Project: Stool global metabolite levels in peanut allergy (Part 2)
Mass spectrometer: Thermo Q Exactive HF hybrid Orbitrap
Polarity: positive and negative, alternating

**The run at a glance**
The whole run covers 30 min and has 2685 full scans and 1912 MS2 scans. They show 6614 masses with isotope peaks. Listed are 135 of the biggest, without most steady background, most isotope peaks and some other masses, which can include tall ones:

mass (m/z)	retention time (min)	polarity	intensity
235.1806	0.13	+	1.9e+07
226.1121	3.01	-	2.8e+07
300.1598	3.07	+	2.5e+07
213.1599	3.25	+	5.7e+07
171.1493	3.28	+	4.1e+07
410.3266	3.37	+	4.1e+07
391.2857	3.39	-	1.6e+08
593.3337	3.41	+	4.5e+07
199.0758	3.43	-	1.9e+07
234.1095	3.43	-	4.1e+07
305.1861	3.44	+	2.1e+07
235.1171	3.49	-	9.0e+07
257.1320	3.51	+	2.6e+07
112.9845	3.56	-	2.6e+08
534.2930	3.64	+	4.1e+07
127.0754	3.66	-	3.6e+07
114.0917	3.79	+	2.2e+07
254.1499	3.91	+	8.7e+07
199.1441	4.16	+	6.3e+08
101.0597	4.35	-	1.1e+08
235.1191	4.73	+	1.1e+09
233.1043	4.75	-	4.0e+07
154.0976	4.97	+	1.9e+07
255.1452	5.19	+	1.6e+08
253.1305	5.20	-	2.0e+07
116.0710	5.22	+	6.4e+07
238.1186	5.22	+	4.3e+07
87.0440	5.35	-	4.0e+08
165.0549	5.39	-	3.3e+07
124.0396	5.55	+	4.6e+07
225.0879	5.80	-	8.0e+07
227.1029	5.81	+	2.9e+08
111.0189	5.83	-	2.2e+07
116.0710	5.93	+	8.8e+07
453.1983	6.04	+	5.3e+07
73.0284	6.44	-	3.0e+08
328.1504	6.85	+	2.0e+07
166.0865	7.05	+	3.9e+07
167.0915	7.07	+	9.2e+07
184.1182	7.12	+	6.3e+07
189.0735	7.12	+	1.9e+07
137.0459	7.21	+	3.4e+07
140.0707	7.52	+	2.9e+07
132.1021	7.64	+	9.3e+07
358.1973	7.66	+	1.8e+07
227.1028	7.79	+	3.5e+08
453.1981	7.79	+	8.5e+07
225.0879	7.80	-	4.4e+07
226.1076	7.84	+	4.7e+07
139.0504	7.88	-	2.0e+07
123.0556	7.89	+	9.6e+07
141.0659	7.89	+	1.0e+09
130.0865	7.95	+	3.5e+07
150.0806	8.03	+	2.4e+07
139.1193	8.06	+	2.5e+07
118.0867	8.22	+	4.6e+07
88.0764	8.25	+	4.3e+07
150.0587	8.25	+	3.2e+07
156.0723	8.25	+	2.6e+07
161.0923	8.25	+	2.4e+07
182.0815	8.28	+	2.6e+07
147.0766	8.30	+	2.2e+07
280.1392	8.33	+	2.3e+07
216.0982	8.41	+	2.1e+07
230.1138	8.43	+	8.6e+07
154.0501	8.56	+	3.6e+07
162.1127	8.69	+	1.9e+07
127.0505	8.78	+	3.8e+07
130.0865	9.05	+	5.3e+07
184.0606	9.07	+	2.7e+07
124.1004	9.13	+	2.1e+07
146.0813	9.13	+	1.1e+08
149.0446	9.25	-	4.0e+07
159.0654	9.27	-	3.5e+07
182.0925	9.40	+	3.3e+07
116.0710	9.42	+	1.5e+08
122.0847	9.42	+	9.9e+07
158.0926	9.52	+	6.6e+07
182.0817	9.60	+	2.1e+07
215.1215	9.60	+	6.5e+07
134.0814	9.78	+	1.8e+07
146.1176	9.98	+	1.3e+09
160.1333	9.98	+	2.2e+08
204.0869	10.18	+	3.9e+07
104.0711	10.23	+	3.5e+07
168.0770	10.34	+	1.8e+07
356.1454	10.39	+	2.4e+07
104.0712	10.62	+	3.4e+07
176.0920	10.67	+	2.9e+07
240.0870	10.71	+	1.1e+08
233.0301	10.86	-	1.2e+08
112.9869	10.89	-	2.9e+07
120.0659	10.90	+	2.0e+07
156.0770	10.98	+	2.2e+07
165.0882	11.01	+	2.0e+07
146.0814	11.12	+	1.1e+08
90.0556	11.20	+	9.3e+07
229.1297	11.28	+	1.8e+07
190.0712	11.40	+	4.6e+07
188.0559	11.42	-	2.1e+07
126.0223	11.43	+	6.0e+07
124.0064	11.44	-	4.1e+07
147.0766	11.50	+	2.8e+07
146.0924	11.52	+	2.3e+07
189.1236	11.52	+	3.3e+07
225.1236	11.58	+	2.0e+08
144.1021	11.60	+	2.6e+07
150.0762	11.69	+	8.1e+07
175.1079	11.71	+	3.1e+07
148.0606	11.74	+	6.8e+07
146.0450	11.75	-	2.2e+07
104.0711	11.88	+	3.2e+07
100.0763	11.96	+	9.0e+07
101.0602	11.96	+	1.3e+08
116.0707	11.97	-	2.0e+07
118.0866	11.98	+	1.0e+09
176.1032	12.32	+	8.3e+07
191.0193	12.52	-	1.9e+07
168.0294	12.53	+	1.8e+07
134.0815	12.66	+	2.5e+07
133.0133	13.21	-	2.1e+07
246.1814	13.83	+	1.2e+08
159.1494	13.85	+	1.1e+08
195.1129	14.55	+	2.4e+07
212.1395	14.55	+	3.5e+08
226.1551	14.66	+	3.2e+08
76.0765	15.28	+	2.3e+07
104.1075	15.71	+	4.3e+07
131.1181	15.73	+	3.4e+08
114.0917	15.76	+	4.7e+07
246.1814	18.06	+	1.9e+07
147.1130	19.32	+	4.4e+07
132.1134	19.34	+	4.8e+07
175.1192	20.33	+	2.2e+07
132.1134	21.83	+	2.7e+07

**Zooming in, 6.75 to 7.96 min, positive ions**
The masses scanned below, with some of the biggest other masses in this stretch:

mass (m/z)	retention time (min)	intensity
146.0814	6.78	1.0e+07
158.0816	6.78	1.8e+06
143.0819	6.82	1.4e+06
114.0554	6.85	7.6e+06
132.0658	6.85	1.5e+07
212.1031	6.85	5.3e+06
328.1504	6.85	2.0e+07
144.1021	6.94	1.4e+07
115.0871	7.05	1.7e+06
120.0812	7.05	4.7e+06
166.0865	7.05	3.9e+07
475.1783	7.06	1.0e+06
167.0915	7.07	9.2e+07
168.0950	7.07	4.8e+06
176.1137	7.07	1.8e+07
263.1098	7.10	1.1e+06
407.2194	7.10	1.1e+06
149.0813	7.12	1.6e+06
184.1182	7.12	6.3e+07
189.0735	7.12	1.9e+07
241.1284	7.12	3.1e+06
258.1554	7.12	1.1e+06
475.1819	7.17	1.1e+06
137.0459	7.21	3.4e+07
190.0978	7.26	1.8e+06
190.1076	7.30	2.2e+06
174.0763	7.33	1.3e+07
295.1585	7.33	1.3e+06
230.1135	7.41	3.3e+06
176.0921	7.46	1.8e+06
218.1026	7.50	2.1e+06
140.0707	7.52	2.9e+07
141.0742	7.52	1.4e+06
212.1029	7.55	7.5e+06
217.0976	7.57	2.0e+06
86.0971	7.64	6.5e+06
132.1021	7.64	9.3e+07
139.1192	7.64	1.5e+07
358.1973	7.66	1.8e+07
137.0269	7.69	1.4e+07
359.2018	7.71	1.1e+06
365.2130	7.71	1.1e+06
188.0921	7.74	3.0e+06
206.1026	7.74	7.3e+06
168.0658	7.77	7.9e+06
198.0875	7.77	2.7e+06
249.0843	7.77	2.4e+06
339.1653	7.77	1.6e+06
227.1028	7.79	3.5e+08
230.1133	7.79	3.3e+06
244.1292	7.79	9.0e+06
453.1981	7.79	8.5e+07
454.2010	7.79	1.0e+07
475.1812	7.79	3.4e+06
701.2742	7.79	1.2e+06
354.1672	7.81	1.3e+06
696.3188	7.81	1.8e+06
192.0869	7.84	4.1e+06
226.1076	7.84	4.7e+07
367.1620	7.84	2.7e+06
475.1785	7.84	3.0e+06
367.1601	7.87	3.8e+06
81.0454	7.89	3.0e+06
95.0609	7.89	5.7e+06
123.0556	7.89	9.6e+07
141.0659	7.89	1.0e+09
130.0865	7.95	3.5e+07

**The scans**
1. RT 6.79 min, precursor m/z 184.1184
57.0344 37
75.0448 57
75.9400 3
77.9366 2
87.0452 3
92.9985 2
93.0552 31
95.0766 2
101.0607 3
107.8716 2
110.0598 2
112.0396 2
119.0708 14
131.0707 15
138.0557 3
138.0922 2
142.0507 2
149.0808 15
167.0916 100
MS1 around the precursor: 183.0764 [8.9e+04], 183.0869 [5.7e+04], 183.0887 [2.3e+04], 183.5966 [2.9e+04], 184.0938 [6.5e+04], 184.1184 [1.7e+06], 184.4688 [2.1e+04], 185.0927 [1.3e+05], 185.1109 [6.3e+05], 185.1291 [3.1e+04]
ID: Ion C6H18NO5+, likely [M+NH4]+ of C6H14O5; structure open. Likely class: Glycerolipids.
Structure candidates for C6H14O5 [M+NH4]+, most likely first:
Diglycerol, OCC(O)COCC(O)CO: 0.48
something else: 0.52
Assigned peaks:
167.0916 C6H15O5+ (NH3 lost)
149.0808 C6H13O4+ (H2O + NH3 lost)
131.0707 C6H11O3+ (2 H2O + NH3 lost)
119.0708 C5H11O3+
93.0552 C3H9O3+ (C3H9NO2 lost)
75.0448 C3H7O2+
57.0344 C3H5O+

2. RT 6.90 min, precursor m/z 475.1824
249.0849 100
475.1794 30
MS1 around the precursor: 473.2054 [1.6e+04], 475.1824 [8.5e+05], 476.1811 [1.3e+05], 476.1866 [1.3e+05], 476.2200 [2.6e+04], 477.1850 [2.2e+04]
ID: Ion formula C20H28N4NaO8+; adduct and structure open. Another ion of the same compound would help confirm this.
Assigned peaks:
475.1794 C20H28N4NaO8+ precursor
249.0849 C10H14N2NaO4+

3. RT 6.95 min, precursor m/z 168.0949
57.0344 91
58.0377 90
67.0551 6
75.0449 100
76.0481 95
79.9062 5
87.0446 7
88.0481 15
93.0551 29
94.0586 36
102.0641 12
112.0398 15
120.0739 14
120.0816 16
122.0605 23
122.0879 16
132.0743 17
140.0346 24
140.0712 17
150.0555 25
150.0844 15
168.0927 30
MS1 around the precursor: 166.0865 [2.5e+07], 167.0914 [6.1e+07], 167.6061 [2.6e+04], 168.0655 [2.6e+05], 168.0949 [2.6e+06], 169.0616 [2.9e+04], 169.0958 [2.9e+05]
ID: Precursor loses H2O to 150.0844, 2 H2O to 132.0743.

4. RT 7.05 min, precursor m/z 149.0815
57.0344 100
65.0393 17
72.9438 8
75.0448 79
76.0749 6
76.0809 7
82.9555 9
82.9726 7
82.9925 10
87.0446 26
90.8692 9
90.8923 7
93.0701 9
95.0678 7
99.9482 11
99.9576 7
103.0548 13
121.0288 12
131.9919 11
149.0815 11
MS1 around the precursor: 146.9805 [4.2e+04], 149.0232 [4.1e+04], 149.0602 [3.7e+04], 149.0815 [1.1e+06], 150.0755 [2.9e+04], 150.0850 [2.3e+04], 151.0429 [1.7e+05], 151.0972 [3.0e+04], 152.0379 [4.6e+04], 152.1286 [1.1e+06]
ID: This mass peaks at the same time as that of scan 1, and the two masses fit one molecule, C6H14O5, as [M+NH4]+ there and [M+H-H2O]+ here. That would make the ion C6H13O4+.
Assigned peaks:
149.0815 C6H13O4+ precursor
87.0446 C4H7O2+ (C2H6O2 lost)
75.0448 C3H7O2+ (C3H6O2 lost)
65.0393 C5H5+
57.0344 C3H5O+ (C3H8O3 lost)

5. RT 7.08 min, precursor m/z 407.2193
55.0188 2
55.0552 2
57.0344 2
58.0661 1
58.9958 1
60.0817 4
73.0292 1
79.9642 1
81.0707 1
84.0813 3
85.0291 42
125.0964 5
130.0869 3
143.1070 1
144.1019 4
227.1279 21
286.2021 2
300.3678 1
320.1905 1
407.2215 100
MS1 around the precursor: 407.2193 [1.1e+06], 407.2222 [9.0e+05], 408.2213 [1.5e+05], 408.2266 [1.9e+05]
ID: Ion C18H35N2O6S+, likely [M+H]+ of C18H34N2O6S; structure open.
Structure candidates for C18H34N2O6S [M+H]+, most likely first:
CCCCCC(CC(=O)OC(CC(=O)[O-])C[N+](C)(C)C)SCC(N)C(=O)O (in silico): 0.19
something else: 0.81
Assigned peaks:
407.2215 C18H35N2O6S+ precursor
227.1279 C12H19O4+
144.1019 C7H14NO2+
130.0869 C6H12NO2+
125.0964 C8H13O+
85.0291 C4H5O2+
84.0813 C5H10N+
60.0817 C3H10N+
57.0344 C3H5O+
55.0552 C4H7+
55.0188 C3H3O+

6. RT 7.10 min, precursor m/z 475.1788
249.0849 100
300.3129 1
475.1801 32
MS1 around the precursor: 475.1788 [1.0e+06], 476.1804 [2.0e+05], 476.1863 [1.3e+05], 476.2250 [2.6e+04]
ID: Best ion formula, uncertain: C20H28N4NaO8+. Another ion of the same compound would help confirm this.
Assigned peaks:
475.1801 C20H28N4NaO8+ precursor
249.0849 C10H14N2NaO4+

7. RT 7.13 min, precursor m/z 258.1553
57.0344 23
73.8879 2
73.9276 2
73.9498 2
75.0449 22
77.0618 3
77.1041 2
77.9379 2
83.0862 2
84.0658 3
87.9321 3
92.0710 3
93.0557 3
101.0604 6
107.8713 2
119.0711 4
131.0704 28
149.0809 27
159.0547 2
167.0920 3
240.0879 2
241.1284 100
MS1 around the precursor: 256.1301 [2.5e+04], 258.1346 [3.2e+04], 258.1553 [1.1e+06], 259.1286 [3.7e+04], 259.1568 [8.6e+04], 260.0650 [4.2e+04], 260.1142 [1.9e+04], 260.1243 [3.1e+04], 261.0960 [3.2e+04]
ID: Ion C9H24NO7+, likely [M+NH4]+ of C9H20O7; structure open. Likely class: Glycerolipids.
Assigned peaks:
241.1284 C9H21O7+ (NH3 lost)
149.0809 C6H13O4+
131.0704 C6H11O3+
101.0604 C5H9O2+
75.0449 C3H7O2+
57.0344 C3H5O+

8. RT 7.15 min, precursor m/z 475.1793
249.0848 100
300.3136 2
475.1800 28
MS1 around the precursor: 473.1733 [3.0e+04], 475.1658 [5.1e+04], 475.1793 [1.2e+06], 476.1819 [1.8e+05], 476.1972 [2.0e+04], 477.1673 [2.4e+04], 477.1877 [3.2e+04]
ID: Best ion formula, uncertain: C20H28N4NaO8+. Another ion of the same compound would help confirm this.
Assigned peaks:
475.1800 C20H28N4NaO8+ precursor
249.0848 C10H14N2NaO4+

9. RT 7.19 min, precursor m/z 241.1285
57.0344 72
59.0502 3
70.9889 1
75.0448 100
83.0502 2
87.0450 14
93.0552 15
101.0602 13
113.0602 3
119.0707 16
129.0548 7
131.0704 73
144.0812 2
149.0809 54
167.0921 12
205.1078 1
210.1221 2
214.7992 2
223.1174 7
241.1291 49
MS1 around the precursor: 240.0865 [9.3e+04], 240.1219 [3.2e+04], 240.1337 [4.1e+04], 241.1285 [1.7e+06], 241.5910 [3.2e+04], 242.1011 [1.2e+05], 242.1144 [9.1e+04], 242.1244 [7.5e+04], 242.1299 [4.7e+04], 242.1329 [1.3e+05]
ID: Elutes with scan 7, and together they fit one molecule, C9H20O7, as [M+NH4]+ there and [M+H]+ here. That would make the ion C9H21O7+.
Assigned peaks:
241.1291 C9H21O7+ precursor
223.1174 C9H19O6+ (H2O lost)
167.0921 C6H15O5+ (C3H6O2 lost)
149.0809 C6H13O4+ (C3H8O3 lost)
131.0704 C6H11O3+
129.0548 C6H9O3+
119.0707 C5H11O3+
101.0602 C5H9O2+
93.0552 C3H9O3+
87.0450 C4H7O2+
75.0448 C3H7O2+
57.0344 C3H5O+

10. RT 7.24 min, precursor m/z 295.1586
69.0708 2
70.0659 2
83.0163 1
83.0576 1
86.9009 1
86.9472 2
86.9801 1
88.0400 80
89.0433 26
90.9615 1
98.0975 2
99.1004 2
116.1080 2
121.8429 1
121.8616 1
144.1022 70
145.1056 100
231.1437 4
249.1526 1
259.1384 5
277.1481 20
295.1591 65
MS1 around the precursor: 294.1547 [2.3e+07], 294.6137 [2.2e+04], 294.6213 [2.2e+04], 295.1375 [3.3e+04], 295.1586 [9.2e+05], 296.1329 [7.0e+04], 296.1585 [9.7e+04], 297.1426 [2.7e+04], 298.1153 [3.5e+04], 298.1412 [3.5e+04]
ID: Precursor loses H2O to 277.1481. Small ions: 88.0400 C3H6NO2+.

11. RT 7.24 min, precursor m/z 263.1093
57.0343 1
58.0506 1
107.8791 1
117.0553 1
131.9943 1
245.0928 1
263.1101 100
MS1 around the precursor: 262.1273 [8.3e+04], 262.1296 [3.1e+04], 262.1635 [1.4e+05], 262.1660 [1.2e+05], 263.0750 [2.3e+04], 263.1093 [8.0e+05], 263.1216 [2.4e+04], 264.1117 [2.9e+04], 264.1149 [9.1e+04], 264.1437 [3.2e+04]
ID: Comes out with scan 7, and the two masses fit one molecule, C9H20O7, as [M+NH4]+ there and [M+Na]+ here. That would make the ion C9H20NaO7+.

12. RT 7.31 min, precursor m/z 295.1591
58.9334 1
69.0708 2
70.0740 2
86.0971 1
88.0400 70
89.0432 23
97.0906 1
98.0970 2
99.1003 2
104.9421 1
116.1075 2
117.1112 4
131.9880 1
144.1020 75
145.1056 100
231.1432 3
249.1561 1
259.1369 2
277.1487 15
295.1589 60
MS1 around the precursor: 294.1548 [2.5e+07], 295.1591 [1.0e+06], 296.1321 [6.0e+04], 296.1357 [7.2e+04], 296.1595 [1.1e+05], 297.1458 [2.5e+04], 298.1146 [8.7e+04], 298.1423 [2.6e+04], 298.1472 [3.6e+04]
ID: Precursor loses H2O to 277.1487. Small ions: 88.0400 C3H6NO2+.

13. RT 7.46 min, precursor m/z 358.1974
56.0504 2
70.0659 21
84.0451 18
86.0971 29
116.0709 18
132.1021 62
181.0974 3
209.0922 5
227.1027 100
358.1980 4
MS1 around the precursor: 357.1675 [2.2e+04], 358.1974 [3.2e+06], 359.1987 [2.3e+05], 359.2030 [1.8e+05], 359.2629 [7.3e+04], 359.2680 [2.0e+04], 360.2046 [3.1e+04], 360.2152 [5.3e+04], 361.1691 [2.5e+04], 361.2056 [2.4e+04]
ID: Ion C16H28N3O6+, likely [M+H]+ of C16H27N3O6; structure open. Likely class: Carboxylic acids and derivatives.
Assigned peaks:
358.1980 C16H28N3O6+ precursor
227.1027 C10H15N2O4+
209.0922 C10H13N2O3+
132.1021 C6H14NO2+
116.0709 C5H10NO2+
86.0971 C5H12N+
84.0451 C4H6NO+
70.0659 C4H8N+

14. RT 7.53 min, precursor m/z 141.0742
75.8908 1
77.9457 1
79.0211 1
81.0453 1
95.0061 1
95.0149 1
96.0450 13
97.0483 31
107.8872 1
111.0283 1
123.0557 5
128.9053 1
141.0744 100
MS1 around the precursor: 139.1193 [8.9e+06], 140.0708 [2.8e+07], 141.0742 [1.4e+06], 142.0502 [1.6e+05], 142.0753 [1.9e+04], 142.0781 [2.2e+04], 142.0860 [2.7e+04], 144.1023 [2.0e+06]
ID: Ion formula C7H10NO2+; adduct and structure open. The selected precursor is its M+1 isotope peak.

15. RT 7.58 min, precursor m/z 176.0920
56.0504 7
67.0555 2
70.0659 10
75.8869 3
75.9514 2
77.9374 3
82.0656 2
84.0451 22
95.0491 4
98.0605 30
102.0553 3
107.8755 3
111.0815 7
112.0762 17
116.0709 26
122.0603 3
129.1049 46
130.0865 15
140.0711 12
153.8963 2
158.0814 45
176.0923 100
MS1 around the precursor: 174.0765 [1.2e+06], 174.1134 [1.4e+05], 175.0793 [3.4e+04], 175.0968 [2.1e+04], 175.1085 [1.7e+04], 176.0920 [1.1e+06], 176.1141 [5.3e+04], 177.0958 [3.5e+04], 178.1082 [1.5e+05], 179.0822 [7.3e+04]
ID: Ion C7H14NO4+, likely [M+H]+ of C7H13NO4; structure open. Likely class: Carboxylic acids and derivatives.
Assigned peaks:
176.0923 C7H14NO4+ precursor
158.0814 C7H12NO3+ (H2O lost)
140.0711 C7H10NO2+ (2 H2O lost)
130.0865 C6H12NO2+ (CH2O2 lost)
122.0603 C7H8NO+ (3 H2O lost)
116.0709 C5H10NO2+ (C2H4O2 lost)
112.0762 C6H10NO+ (CH2O2 + H2O lost)
102.0553 C4H8NO2+ (C3H6O2 lost)
98.0605 C5H8NO+ (C2H6O3 lost)
95.0491 C6H7O+
84.0451 C4H6NO+ (C3H8O3 lost)
82.0656 C5H8N+ (C2H6O4 lost)
70.0659 C4H8N+
56.0504 C3H6N+

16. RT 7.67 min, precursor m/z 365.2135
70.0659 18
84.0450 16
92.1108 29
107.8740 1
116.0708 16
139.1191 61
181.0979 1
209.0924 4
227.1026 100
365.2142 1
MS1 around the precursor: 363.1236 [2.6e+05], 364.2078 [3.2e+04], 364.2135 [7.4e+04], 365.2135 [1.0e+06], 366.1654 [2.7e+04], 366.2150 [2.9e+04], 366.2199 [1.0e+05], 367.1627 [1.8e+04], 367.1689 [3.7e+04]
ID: Small ions: 116.0708 C5H10NO2+, 84.0450 C4H6NO+, 70.0659 C4H8N+. Possible markers: 84.0450 (glutamate or glutamine fragment), 70.0659 (proline immonium).

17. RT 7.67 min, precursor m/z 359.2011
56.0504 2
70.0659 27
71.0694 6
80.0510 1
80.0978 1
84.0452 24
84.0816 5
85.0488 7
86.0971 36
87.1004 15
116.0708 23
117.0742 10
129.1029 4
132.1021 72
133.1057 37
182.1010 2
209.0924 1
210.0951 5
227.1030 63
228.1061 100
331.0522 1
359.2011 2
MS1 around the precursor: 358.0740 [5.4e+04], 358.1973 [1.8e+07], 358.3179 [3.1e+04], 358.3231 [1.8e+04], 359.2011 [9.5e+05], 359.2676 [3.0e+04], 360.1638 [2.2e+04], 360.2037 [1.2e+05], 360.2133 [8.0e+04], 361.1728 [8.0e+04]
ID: Ion C16H28N3O6+, likely [M+H]+ of C16H27N3O6; structure open. Likely class: Carboxylic acids and derivatives. The selected precursor is its M+1 isotope peak.

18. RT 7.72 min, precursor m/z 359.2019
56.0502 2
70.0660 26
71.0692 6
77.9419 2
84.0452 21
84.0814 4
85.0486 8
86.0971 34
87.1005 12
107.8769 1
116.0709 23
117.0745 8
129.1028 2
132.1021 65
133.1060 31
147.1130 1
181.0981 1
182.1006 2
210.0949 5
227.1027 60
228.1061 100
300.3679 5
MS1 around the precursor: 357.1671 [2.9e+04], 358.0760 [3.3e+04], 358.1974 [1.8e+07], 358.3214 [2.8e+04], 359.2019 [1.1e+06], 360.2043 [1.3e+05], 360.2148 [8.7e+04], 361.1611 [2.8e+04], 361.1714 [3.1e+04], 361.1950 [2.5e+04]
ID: Best ion formula, uncertain: C16H28N3O6+. The selected precursor is its M+1 isotope peak.

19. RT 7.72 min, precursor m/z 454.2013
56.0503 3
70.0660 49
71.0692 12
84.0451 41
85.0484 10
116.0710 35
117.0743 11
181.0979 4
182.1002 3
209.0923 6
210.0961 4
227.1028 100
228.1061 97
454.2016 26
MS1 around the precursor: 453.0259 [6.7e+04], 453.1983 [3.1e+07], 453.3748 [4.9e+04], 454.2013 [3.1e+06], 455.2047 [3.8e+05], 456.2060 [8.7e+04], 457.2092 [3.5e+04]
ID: Ion formula C20H29N4O8+; adduct and structure open. The selected precursor is its M+1 isotope peak.

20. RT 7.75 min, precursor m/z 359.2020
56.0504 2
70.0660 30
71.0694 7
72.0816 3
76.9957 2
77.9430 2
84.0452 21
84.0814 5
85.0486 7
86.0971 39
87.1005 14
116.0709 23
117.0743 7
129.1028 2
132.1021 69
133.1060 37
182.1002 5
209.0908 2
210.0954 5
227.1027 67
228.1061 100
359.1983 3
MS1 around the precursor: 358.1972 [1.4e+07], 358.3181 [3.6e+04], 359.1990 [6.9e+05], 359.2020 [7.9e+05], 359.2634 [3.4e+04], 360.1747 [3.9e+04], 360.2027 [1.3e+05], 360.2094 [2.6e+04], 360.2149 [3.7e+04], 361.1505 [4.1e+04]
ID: Small ions: 132.1021 C6H14NO2+, 116.0709 C5H10NO2+, 86.0971 C5H12N+, 84.0452 C4H6NO+, 70.0660 C4H8N+. Possible markers: 86.0971 (leucine or isoleucine immonium), 84.0452 (glutamate or glutamine fragment), 70.0660 (proline immonium).

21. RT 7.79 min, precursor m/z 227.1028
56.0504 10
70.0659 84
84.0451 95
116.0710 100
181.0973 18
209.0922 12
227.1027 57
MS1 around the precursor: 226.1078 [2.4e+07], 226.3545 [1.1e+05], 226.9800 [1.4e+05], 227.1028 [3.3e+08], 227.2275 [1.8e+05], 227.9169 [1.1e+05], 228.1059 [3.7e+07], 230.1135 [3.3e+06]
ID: [M+H]+ of PyroGlu-Pro (C10H14N2O4); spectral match. O=C1CCC(C(=O)N2CCCC2C(=O)O)N1. Compound class: Organic acids and derivatives / Carboxylic acids and derivatives.
Assigned peaks:
227.1027 C10H15N2O4+ precursor
209.0922 C10H13N2O3+ (H2O lost)
181.0973 C9H13N2O2+ (CH2O2 lost)
116.0710 C5H10NO2+
84.0451 C4H6NO+ (piece *C1CCC(=O)N1)
70.0659 C4H8N+ pyrrolinium (proline/pyrrolidine immonium)
56.0504 C3H6N+

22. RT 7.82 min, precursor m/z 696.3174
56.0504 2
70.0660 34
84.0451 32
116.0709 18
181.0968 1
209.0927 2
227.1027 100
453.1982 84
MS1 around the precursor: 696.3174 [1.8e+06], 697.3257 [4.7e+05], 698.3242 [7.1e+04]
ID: Small ions: 116.0709 C5H10NO2+, 84.0451 C4H6NO+, 70.0660 C4H8N+. Possible markers: 84.0451 (glutamate or glutamine fragment), 70.0660 (proline immonium).

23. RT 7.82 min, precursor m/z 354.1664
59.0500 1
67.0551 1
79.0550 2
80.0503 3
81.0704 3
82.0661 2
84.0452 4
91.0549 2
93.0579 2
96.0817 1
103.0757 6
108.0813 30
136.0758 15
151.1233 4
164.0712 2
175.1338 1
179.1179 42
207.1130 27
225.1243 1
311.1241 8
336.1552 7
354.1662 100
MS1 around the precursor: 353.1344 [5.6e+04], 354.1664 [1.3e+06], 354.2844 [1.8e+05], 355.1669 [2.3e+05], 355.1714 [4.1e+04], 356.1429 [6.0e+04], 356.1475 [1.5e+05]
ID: Ion C16H24N3O6+, likely [M+H]+ of C16H23N3O6; structure open. Likely class: Carboxylic acids and derivatives.
Structure candidates for C16H23N3O6 [M+H]+, most likely first:
NC1CC=CCC2CCC(C(=O)NC(CCC(=O)O)C(=O)O)N2C1=O: 0.10
something else: 0.90
Assigned peaks:
354.1662 C16H24N3O6+ precursor
336.1552 C16H22N3O5+ (H2O lost)
311.1241 C14H19N2O6+ (C2H5N lost)
207.1130 C11H15N2O2+
179.1179 C10H15N2O+
164.0712 C9H10NO2+
151.1233 C9H15N2+
136.0758 C8H10NO+
108.0813 C7H10N+
103.0757 C5H11O2+
84.0452 C4H6NO+
81.0704 C6H9+
80.0503 C5H6N+
79.0550 C6H7+

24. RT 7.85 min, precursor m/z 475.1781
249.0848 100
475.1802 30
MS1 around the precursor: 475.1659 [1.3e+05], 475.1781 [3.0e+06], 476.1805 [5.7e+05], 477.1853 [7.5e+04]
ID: Appears at about the same time as scan 21, and together they fit one molecule, C10H14N2O4, as [M+H]+ there and [2M+Na]+ here. Tentatively PyroGlu-Pro, O=C1CCC(C(=O)N2CCCC2C(=O)O)N1 or a related isomer (C10H14N2O4, [2M+Na]+). Likely class: Carboxylic acids and derivatives. Another ion of the same compound would help confirm this.
Assigned peaks:
475.1802 C20H28N4NaO8+ precursor
249.0848 C10H14N2NaO4+

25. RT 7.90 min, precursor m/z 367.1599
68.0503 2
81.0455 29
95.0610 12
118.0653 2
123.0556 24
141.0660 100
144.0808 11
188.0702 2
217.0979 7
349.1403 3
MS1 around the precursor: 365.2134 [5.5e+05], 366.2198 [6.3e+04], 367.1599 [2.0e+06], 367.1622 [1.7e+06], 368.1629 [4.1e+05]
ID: Best ion formula, uncertain: C14H24N4NaO6+. Another ion of the same compound would help confirm this.
Assigned peaks:
217.0979 C12H13N2O2+
144.0808 C10H10N+
141.0660 C6H9N2O2+
123.0556 C6H7N2O+
95.0610 C5H7N2+
81.0455 C4H5N2+

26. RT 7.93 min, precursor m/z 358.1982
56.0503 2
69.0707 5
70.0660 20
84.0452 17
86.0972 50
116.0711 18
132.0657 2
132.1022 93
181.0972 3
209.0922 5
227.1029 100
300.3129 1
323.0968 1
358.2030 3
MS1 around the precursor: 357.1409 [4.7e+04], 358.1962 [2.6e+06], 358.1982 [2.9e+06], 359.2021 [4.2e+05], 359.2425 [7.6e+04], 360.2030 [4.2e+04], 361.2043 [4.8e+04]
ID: Ion C16H28N3O6+, likely [M+H]+ of C16H27N3O6; structure open. Likely class: Carboxylic acids and derivatives.
Assigned peaks:
227.1029 C10H15N2O4+
209.0922 C10H13N2O3+
132.1022 C6H14NO2+
116.0711 C5H10NO2+
86.0972 C5H12N+
84.0452 C4H6NO+
70.0660 C4H8N+
69.0707 C5H9+

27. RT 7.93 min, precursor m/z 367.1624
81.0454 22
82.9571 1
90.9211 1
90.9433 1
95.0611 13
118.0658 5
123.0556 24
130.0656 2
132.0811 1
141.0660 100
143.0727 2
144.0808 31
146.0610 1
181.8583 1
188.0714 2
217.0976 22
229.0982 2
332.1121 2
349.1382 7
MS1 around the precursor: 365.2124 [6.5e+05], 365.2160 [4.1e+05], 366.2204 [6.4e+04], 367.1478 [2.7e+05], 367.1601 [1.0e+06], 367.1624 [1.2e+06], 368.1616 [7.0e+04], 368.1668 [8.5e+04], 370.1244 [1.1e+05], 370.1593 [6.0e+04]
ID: Small ions: 144.0808 C10H10N+, 141.0660 C6H9N2O2+, 123.0556 C6H7N2O+, 95.0611 C5H7N2+, 81.0454 C4H5N2+. Formula candidates: C16H23N4O6+ 0.16. The spectrum may be mixed.

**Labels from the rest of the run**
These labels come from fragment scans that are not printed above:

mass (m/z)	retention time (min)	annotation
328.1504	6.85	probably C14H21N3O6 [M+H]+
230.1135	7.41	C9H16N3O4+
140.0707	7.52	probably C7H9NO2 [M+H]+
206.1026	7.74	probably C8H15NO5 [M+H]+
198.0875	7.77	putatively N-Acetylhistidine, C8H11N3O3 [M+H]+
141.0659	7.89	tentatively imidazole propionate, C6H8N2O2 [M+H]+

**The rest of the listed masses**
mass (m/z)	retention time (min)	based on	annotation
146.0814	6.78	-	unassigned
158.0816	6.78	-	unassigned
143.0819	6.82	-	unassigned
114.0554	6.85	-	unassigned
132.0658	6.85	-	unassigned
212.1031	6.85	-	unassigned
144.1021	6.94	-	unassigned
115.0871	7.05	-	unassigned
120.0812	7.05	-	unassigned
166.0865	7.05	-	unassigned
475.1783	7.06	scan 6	tentatively C20H28N4NaO8+
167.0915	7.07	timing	probably [M+H]+ of the molecule that gives 184.1182 (C6H14O5)
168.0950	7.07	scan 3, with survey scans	probably an isotope peak of 167.0915
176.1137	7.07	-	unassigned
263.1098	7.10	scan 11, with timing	probably [M+Na]+ of the molecule that gives 258.1554 (C9H20O7)
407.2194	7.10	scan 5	probably C18H34N2O6S [M+H]+
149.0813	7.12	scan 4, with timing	probably [M+H-H2O]+ of the molecule that gives 184.1182 (C6H14O5)
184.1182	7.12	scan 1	probably C6H14O5 [M+NH4]+
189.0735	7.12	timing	probably [M+Na]+ of the molecule that gives 184.1182 (C6H14O5)
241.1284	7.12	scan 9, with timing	probably [M+H]+ of the molecule that gives 258.1554 (C9H20O7)
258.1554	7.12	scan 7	probably C9H20O7 [M+NH4]+
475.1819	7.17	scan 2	probably C20H28N4NaO8+
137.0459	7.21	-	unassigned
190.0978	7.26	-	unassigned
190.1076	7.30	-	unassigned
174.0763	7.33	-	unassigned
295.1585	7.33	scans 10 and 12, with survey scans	probably an isotope peak of 294.1548
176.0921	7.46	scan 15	probably C7H13NO4 [M+H]+
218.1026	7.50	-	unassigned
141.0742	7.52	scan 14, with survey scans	probably an isotope peak of 140.0707
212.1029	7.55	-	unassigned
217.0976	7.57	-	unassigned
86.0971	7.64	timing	probably an in-source fragment of the molecule that gives 358.1973 (C16H27N3O6)
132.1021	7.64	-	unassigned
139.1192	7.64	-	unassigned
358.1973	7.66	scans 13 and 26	probably C16H27N3O6 [M+H]+
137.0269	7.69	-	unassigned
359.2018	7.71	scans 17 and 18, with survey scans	probably an isotope peak of 358.1973
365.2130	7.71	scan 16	unassigned
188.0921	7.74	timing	probably [M+H-H2O]+ of the molecule that gives 206.1026 (C8H15NO5)
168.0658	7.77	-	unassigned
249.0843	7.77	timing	probably [M+Na]+ of the molecule that gives 227.1028 (putatively PyroGlu-Pro)
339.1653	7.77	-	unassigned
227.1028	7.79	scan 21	putatively PyroGlu-Pro, C10H14N2O4 [M+H]+
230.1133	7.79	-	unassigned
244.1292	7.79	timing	probably [M+NH4]+ of the molecule that gives 227.1028 (putatively PyroGlu-Pro)
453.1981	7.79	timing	probably [2M+H]+ of the molecule that gives 227.1028 (putatively PyroGlu-Pro)
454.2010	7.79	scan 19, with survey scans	probably an isotope peak of 453.1981
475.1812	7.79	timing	probably [2M+Na]+ of the molecule that gives 227.1028 (putatively PyroGlu-Pro)
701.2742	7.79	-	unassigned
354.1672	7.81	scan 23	probably C16H23N3O6 [M+H]+
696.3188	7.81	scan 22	unassigned
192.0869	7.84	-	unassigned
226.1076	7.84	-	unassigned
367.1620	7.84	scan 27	unassigned
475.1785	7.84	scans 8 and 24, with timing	probably [2M+Na]+ of the molecule that gives 227.1028 (putatively PyroGlu-Pro)
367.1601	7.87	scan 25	tentatively C14H24N4NaO6+
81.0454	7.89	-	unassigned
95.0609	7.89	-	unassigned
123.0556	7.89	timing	probably [M+H-H2O]+ of the molecule that gives 141.0659 (tentatively imidazole propionate)
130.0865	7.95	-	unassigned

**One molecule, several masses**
- At 7.12 min, 4 masses probably come from one molecule, C6H14O5: 184.1182 [M+NH4]+, 167.0915 [M+H]+, 189.0735 [M+Na]+ and 149.0813 [M+H-H2O]+.
- At 7.12 min, 3 masses probably come from one molecule, C9H20O7: 258.1554 [M+NH4]+, 241.1284 [M+H]+ and 263.1098 [M+Na]+.
- At 7.66 min, 2 masses probably come from one molecule, C16H27N3O6: 358.1973 [M+H]+ and 86.0971 fragment.
- At 7.74 min, 2 masses probably come from one molecule, C8H15NO5: 206.1026 [M+H]+ and 188.0921 [M+H-H2O]+.
- At 7.79 min, 6 masses probably come from one molecule, putatively PyroGlu-Pro (C10H14N2O4): 227.1028 [M+H]+, 249.0843 [M+Na]+, 244.1292 [M+NH4]+, 453.1981 [2M+H]+, 475.1785 [2M+Na]+ and 475.1812 [2M+Na]+.
- At 7.89 min, 2 masses probably come from one molecule, tentatively imidazole propionate (C6H8N2O2): 141.0659 [M+H]+ and 123.0556 [M+H-H2O]+.